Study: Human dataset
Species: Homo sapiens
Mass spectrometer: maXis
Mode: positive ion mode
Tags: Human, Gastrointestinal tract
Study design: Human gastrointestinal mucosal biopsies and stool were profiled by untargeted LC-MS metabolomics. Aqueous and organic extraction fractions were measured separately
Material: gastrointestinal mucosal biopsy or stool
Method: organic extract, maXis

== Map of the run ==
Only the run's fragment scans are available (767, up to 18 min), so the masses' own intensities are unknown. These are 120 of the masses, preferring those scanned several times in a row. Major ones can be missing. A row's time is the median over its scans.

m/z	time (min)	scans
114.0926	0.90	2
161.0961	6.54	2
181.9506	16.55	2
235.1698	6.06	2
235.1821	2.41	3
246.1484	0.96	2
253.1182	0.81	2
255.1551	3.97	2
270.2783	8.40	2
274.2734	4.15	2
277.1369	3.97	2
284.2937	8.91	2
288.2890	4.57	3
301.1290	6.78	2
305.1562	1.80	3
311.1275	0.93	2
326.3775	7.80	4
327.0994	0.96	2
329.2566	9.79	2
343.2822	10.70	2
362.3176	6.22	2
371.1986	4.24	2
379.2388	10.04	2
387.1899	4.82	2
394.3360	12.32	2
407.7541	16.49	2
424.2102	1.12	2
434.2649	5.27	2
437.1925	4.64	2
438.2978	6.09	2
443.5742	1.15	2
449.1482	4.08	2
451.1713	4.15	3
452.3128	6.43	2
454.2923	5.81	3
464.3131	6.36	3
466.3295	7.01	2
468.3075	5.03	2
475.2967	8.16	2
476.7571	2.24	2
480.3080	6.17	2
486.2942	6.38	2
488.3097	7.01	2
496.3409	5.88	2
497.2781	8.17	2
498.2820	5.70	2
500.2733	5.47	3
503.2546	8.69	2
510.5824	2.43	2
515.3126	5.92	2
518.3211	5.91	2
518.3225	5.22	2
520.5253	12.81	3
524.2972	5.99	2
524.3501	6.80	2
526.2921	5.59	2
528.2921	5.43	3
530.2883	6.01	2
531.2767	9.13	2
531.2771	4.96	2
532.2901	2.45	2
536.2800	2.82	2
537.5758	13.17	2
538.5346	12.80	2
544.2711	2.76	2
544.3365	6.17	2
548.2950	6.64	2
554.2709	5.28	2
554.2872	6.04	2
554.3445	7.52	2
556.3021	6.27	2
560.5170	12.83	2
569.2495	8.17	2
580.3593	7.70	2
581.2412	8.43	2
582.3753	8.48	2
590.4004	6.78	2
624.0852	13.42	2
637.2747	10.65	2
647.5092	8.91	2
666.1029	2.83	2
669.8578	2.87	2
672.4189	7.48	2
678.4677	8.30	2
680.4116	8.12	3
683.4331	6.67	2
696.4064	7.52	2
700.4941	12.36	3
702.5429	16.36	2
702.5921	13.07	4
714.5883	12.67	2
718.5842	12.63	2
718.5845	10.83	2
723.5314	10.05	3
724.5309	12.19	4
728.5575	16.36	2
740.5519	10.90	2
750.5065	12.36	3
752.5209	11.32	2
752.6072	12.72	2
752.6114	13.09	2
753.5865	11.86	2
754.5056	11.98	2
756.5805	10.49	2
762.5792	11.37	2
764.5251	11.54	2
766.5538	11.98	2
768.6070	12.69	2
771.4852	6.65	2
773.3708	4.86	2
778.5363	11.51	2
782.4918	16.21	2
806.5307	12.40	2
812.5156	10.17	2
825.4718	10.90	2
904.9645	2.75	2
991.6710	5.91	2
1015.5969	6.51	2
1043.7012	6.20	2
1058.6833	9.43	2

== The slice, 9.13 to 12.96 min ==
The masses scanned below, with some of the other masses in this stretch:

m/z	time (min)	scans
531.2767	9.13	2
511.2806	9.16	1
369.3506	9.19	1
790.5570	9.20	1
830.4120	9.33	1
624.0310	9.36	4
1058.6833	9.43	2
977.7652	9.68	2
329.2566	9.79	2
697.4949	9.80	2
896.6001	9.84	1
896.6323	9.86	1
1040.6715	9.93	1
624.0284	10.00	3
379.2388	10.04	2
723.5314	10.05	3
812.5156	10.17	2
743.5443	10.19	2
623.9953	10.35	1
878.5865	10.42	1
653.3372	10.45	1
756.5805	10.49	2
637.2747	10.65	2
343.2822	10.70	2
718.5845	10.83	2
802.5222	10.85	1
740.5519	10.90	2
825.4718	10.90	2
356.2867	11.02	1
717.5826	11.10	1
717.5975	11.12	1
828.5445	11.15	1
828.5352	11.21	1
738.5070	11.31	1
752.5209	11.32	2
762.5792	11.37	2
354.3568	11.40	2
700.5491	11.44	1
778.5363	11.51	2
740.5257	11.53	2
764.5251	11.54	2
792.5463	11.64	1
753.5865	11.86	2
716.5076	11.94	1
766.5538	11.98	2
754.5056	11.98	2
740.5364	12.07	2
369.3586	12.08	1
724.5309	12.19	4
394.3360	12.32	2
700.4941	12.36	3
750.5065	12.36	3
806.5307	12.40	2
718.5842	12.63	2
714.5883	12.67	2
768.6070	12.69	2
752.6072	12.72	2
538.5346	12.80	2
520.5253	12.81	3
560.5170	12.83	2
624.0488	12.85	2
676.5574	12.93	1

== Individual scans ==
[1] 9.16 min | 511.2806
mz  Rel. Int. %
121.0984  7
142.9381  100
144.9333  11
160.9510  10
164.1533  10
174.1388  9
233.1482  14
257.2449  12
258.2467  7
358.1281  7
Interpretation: Best ion formula, uncertain: C25H45NaO7P+. This ion alone may not settle the call. Some main peaks are unassigned, so the spectrum may be mixed.

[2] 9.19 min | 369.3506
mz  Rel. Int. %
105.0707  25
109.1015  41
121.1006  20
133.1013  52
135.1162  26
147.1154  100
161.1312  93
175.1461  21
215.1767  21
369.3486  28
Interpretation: Likely formula C27H48O2 ([M+H-2H2O]+, ion C27H45+). Confidence 0.81. Likely class: Steroids and steroid derivatives.
Chance of each structure for C27H48O2 [M+H-2H2O]+:
- 5-beta-cholestan-3-beta,6-beta-diol, CC(C)CCCC(C)C1CCC2C3CC(O)C4CC(O)CCC4(C)C3CCC12C (0.13)
- CC(C)CCCC(C)C1CCC2C3CCC4CC(O)CC(O)C4(C)C3CCC12C (0.06)
- 5beta-cholestane-3alpha,7alpha-diol, CC(C)CCCC(C)C1CCC2C3C(O)CC4CC(O)CCC4(C)C3CCC12C (0.05)
- 5alpha-Hydroxycholesterol, CC(C)CCCC(C)C1CCC2C3CCC4(O)CC(O)CCC4(C)C3CCC12C (0.05)
- something else (0.71)
Peak formulas, by exact mass:
- 105.0707 = C8H9+
- 109.1015 = C8H13+
- 121.1006 = C9H13+
- 133.1013 = C10H13+
- 135.1162 = C10H15+
- 147.1154 = C11H15+
- 161.1312 = C12H17+
- 175.1461 = C13H19+
- 215.1767 = C16H23+
- 369.3486 = precursor

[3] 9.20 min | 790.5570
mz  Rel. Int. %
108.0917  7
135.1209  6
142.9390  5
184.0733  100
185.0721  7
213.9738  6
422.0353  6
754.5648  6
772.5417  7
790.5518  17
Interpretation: Best ion formula, uncertain: C42H81NO10P+. Confidence 0.79. Likely class: Glycerophospholipids.
Peak formulas, by exact mass:
- 213.9738 = C3H5NO8P+
- 772.5417 = C42H79NO9P+ (loss of H2O)
- 790.5518 = precursor

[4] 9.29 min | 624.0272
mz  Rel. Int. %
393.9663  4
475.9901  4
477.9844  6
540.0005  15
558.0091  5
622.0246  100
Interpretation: Likely inorganic or metal-containing ion. This scan alone may not settle the call. Confidence 0.73.

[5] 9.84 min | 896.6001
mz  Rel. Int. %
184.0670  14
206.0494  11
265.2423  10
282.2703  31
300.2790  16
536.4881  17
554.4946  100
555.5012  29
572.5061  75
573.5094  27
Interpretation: Tentatively the lipid Hex2Cer 37:5;O2 (C49H85NO13, [M+H]+). This scan alone may not settle the call. Confidence 0.69.
Peak formulas, by exact mass:
- 536.4881 = C37H62NO+
- 554.4946 = C37H64NO2+
- 555.5012 = C34H67O5+
- 572.5061 = C37H66NO3+

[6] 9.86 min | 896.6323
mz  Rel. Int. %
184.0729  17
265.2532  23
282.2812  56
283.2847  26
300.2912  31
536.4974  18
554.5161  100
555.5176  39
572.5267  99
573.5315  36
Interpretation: Best ion formula, uncertain: C50H91NO10P+. This scan alone may not settle the call. Confidence 0.71.
Peak formulas, by exact mass:
- 265.2532 = C18H33O+
- 282.2812 = C18H36NO+
- 300.2912 = C18H38NO2+
- 554.5161 = C34H68NO4+

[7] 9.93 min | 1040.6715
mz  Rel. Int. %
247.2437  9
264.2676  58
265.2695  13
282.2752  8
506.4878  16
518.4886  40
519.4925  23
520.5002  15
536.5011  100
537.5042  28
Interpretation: Best ion formula, uncertain: C52H98NO19+. This scan alone may not settle the call. Some main peaks are unassigned, so the spectrum may be mixed.

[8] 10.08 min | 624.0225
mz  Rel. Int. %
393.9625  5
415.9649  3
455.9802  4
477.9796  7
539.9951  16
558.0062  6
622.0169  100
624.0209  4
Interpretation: Likely inorganic or metal-containing ion. This scan alone may not settle the call. Confidence 0.72.

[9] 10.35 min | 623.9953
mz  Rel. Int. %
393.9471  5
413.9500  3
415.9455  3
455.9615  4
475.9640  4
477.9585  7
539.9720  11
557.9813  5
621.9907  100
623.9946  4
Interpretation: Likely inorganic or metal-containing ion. Confidence 0.80.

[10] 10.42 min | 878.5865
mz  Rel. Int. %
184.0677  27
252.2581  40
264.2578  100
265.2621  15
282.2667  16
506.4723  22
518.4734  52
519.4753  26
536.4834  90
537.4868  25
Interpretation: Best ion formula, uncertain: C47H86NNaO10P+. This ion alone may not settle the call.

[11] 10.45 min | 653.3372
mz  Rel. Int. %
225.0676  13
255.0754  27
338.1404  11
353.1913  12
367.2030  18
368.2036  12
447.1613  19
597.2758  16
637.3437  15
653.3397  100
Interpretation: Best ion formula, uncertain: C33H50N4NaO6S+. This scan alone may not settle the call. Confidence 0.73.
Peak formulas, by exact mass:
- 597.2758 = C29H42N4NaO6S+ (loss of C4H8)
- 653.3397 = precursor

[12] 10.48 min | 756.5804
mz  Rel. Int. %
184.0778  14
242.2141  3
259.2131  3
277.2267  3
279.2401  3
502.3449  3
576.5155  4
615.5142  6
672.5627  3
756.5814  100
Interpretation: Best ion formula, uncertain: C46H78NO7+. This scan alone may not settle the call.

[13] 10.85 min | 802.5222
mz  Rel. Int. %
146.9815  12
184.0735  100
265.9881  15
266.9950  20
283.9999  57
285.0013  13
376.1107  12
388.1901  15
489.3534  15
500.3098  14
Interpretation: Best ion formula, uncertain: C42H77NO11P+. Confidence 0.59.
Peak formulas, by exact mass:
- 265.9881 = C3H9NO11P+

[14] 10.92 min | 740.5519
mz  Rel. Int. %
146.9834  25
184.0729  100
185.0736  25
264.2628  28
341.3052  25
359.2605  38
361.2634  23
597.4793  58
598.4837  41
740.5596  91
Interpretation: Tentatively the lipid PC O-34:4 (C42H78NO7P, [M+H]+). This scan alone may not settle the call. Confidence 0.65.
Peak formulas, by exact mass:
- 146.9834 = C4H4O4P+
- 341.3052 = C21H41O3+
- 598.4837 = C31H69NO7P+
- 740.5596 = precursor

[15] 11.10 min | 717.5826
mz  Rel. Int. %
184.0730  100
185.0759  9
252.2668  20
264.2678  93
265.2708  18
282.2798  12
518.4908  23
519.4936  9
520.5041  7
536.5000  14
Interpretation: Best ion formula, uncertain: C40H82N2O6P+. This scan alone may not settle the call. Confidence 0.51.
Peak formulas, by exact mass:
- 252.2668 = C17H34N+
- 264.2678 = C18H34N+
- 282.2798 = C18H36NO+
- 518.4908 = C34H64NO2+

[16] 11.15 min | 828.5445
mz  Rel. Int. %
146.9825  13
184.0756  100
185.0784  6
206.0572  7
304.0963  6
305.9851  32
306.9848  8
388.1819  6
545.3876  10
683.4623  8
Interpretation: Best ion formula, uncertain: C44H79NO11P+. Confidence 0.56.
Chance of each structure for C44H78NO11P [M+H]+:
- CCCCCC=CCC1C(=CC2OC2CCCC(=O)OC(COC(=O)CCCCCCCCCCCCCCC)COP(=O)([O-])OCC[N+](C)(C)C)C(=O)CC1O (0.40)
- something else (0.60)
Peak formulas, by exact mass:
- 146.9825 = C4H4O4P+
- 206.0572 = C7H13NO4P+
- 545.3876 = C33H53O6+
- 683.4623 = C38H68O8P+

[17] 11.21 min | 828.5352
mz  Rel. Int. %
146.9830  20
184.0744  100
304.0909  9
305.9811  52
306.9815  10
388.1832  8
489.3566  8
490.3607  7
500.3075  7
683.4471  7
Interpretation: Best ion formula, uncertain: C44H79NO11P+. Confidence 0.56.
Chance of each structure for C44H78NO11P [M+H]+:
- CCCCCC=CCC1C(=CC2OC2CCCC(=O)OC(COC(=O)CCCCCCCCCCCCCCC)COP(=O)([O-])OCC[N+](C)(C)C)C(=O)CC1O (0.40)
- something else (0.60)
Peak formulas, by exact mass:
- 146.9830 = C4H4O4P+
- 489.3566 = C30H49O5+
- 490.3607 = C26H53NO5P+

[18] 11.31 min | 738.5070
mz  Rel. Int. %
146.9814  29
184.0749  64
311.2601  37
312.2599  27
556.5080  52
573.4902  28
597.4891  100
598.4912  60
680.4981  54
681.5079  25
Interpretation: Best ion formula, uncertain: C41H73NO8P+. Confidence 0.79. Likely class: Glycerophospholipids.
Peak formulas, by exact mass:
- 556.5080 = C37H66NO2+
- 573.4902 = C37H65O4+
- 597.4891 = C39H65O4+
- 598.4912 = C35H69NO4P+
- 680.4981 = C39H71NO6P+ (loss of C2H2O2)

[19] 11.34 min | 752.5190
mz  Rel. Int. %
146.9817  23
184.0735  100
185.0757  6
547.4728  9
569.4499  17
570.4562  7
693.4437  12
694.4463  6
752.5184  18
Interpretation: Best ion formula, uncertain: C42H75NO8P+. Confidence 0.50.
Peak formulas, by exact mass:
- 547.4728 = C35H63O4+
- 693.4437 = C39H66O8P+ (loss of C3H9N)
- 694.4463 = C38H65NO8P+ (loss of C4H10)
- 752.5184 = precursor

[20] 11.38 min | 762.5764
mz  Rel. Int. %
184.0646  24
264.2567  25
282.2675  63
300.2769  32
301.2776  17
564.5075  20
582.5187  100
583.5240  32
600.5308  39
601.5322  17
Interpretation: Best ion formula, uncertain: C45H81NO6P+. This ion alone may not settle the call. Confidence 0.58.

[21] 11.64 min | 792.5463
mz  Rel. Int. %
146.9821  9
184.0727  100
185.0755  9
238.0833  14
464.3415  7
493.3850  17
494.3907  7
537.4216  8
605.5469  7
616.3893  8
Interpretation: Best ion formula, uncertain: C45H79NO8P+.
Peak formulas, by exact mass:
- 146.9821 = C4H4O4P+

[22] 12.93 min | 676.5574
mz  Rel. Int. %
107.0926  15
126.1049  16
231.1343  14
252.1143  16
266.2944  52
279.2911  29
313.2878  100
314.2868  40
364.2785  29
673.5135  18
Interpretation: Best ion formula, uncertain: C42H75O6+. What was isolated is the M+1 isotope of that ion.

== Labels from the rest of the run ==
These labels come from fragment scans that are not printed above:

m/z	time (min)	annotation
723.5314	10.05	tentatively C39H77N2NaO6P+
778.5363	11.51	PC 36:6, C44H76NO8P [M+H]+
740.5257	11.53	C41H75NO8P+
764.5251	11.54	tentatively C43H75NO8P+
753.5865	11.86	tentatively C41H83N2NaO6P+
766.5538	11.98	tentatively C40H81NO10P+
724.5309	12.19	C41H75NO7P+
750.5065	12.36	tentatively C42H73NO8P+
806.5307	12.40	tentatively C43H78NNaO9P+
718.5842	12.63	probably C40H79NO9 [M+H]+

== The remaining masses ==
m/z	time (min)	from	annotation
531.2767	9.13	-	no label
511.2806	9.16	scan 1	tentatively C25H45NaO7P+ (the spectrum may be mixed)
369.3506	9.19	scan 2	probably C27H48O2 [M+H-2H2O]+
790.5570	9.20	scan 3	tentatively C42H81NO10P+
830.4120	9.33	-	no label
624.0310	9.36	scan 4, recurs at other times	probably an inorganic or metal-containing ion (perhaps background, or a peak's tail)
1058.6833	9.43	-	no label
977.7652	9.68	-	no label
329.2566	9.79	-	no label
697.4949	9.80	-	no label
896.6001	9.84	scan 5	tentatively Hex2Cer 37:5;O2, C49H85NO13 [M+H]+
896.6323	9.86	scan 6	tentatively C50H91NO10P+
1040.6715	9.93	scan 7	tentatively C52H98NO19+ (the spectrum may be mixed)
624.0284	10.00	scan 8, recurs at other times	probably an inorganic or metal-containing ion (perhaps background, or a peak's tail)
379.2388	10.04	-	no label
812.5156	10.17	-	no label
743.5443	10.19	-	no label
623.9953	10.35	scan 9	probably an inorganic or metal-containing ion
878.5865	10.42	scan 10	tentatively C47H86NNaO10P+
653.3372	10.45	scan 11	tentatively C33H50N4NaO6S+
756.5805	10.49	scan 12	tentatively C46H78NO7+
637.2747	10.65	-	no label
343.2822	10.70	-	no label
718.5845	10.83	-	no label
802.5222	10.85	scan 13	tentatively C42H77NO11P+
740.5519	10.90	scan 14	tentatively PC O-34:4, C42H78NO7P [M+H]+
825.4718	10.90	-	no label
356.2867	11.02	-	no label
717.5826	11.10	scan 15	tentatively C40H82N2O6P+
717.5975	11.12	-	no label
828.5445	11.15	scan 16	tentatively C44H79NO11P+
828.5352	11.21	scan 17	tentatively C44H79NO11P+
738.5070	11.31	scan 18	tentatively C41H73NO8P+
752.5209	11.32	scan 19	tentatively C42H75NO8P+
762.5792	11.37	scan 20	tentatively C45H81NO6P+
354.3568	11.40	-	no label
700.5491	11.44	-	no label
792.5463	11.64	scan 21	tentatively C45H79NO8P+
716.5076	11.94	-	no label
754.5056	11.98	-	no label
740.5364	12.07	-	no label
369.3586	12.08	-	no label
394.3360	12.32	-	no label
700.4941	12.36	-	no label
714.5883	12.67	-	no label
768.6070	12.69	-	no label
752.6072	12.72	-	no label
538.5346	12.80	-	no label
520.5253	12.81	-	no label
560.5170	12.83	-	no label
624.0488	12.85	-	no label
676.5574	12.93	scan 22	perhaps an isotope peak of C42H75O6+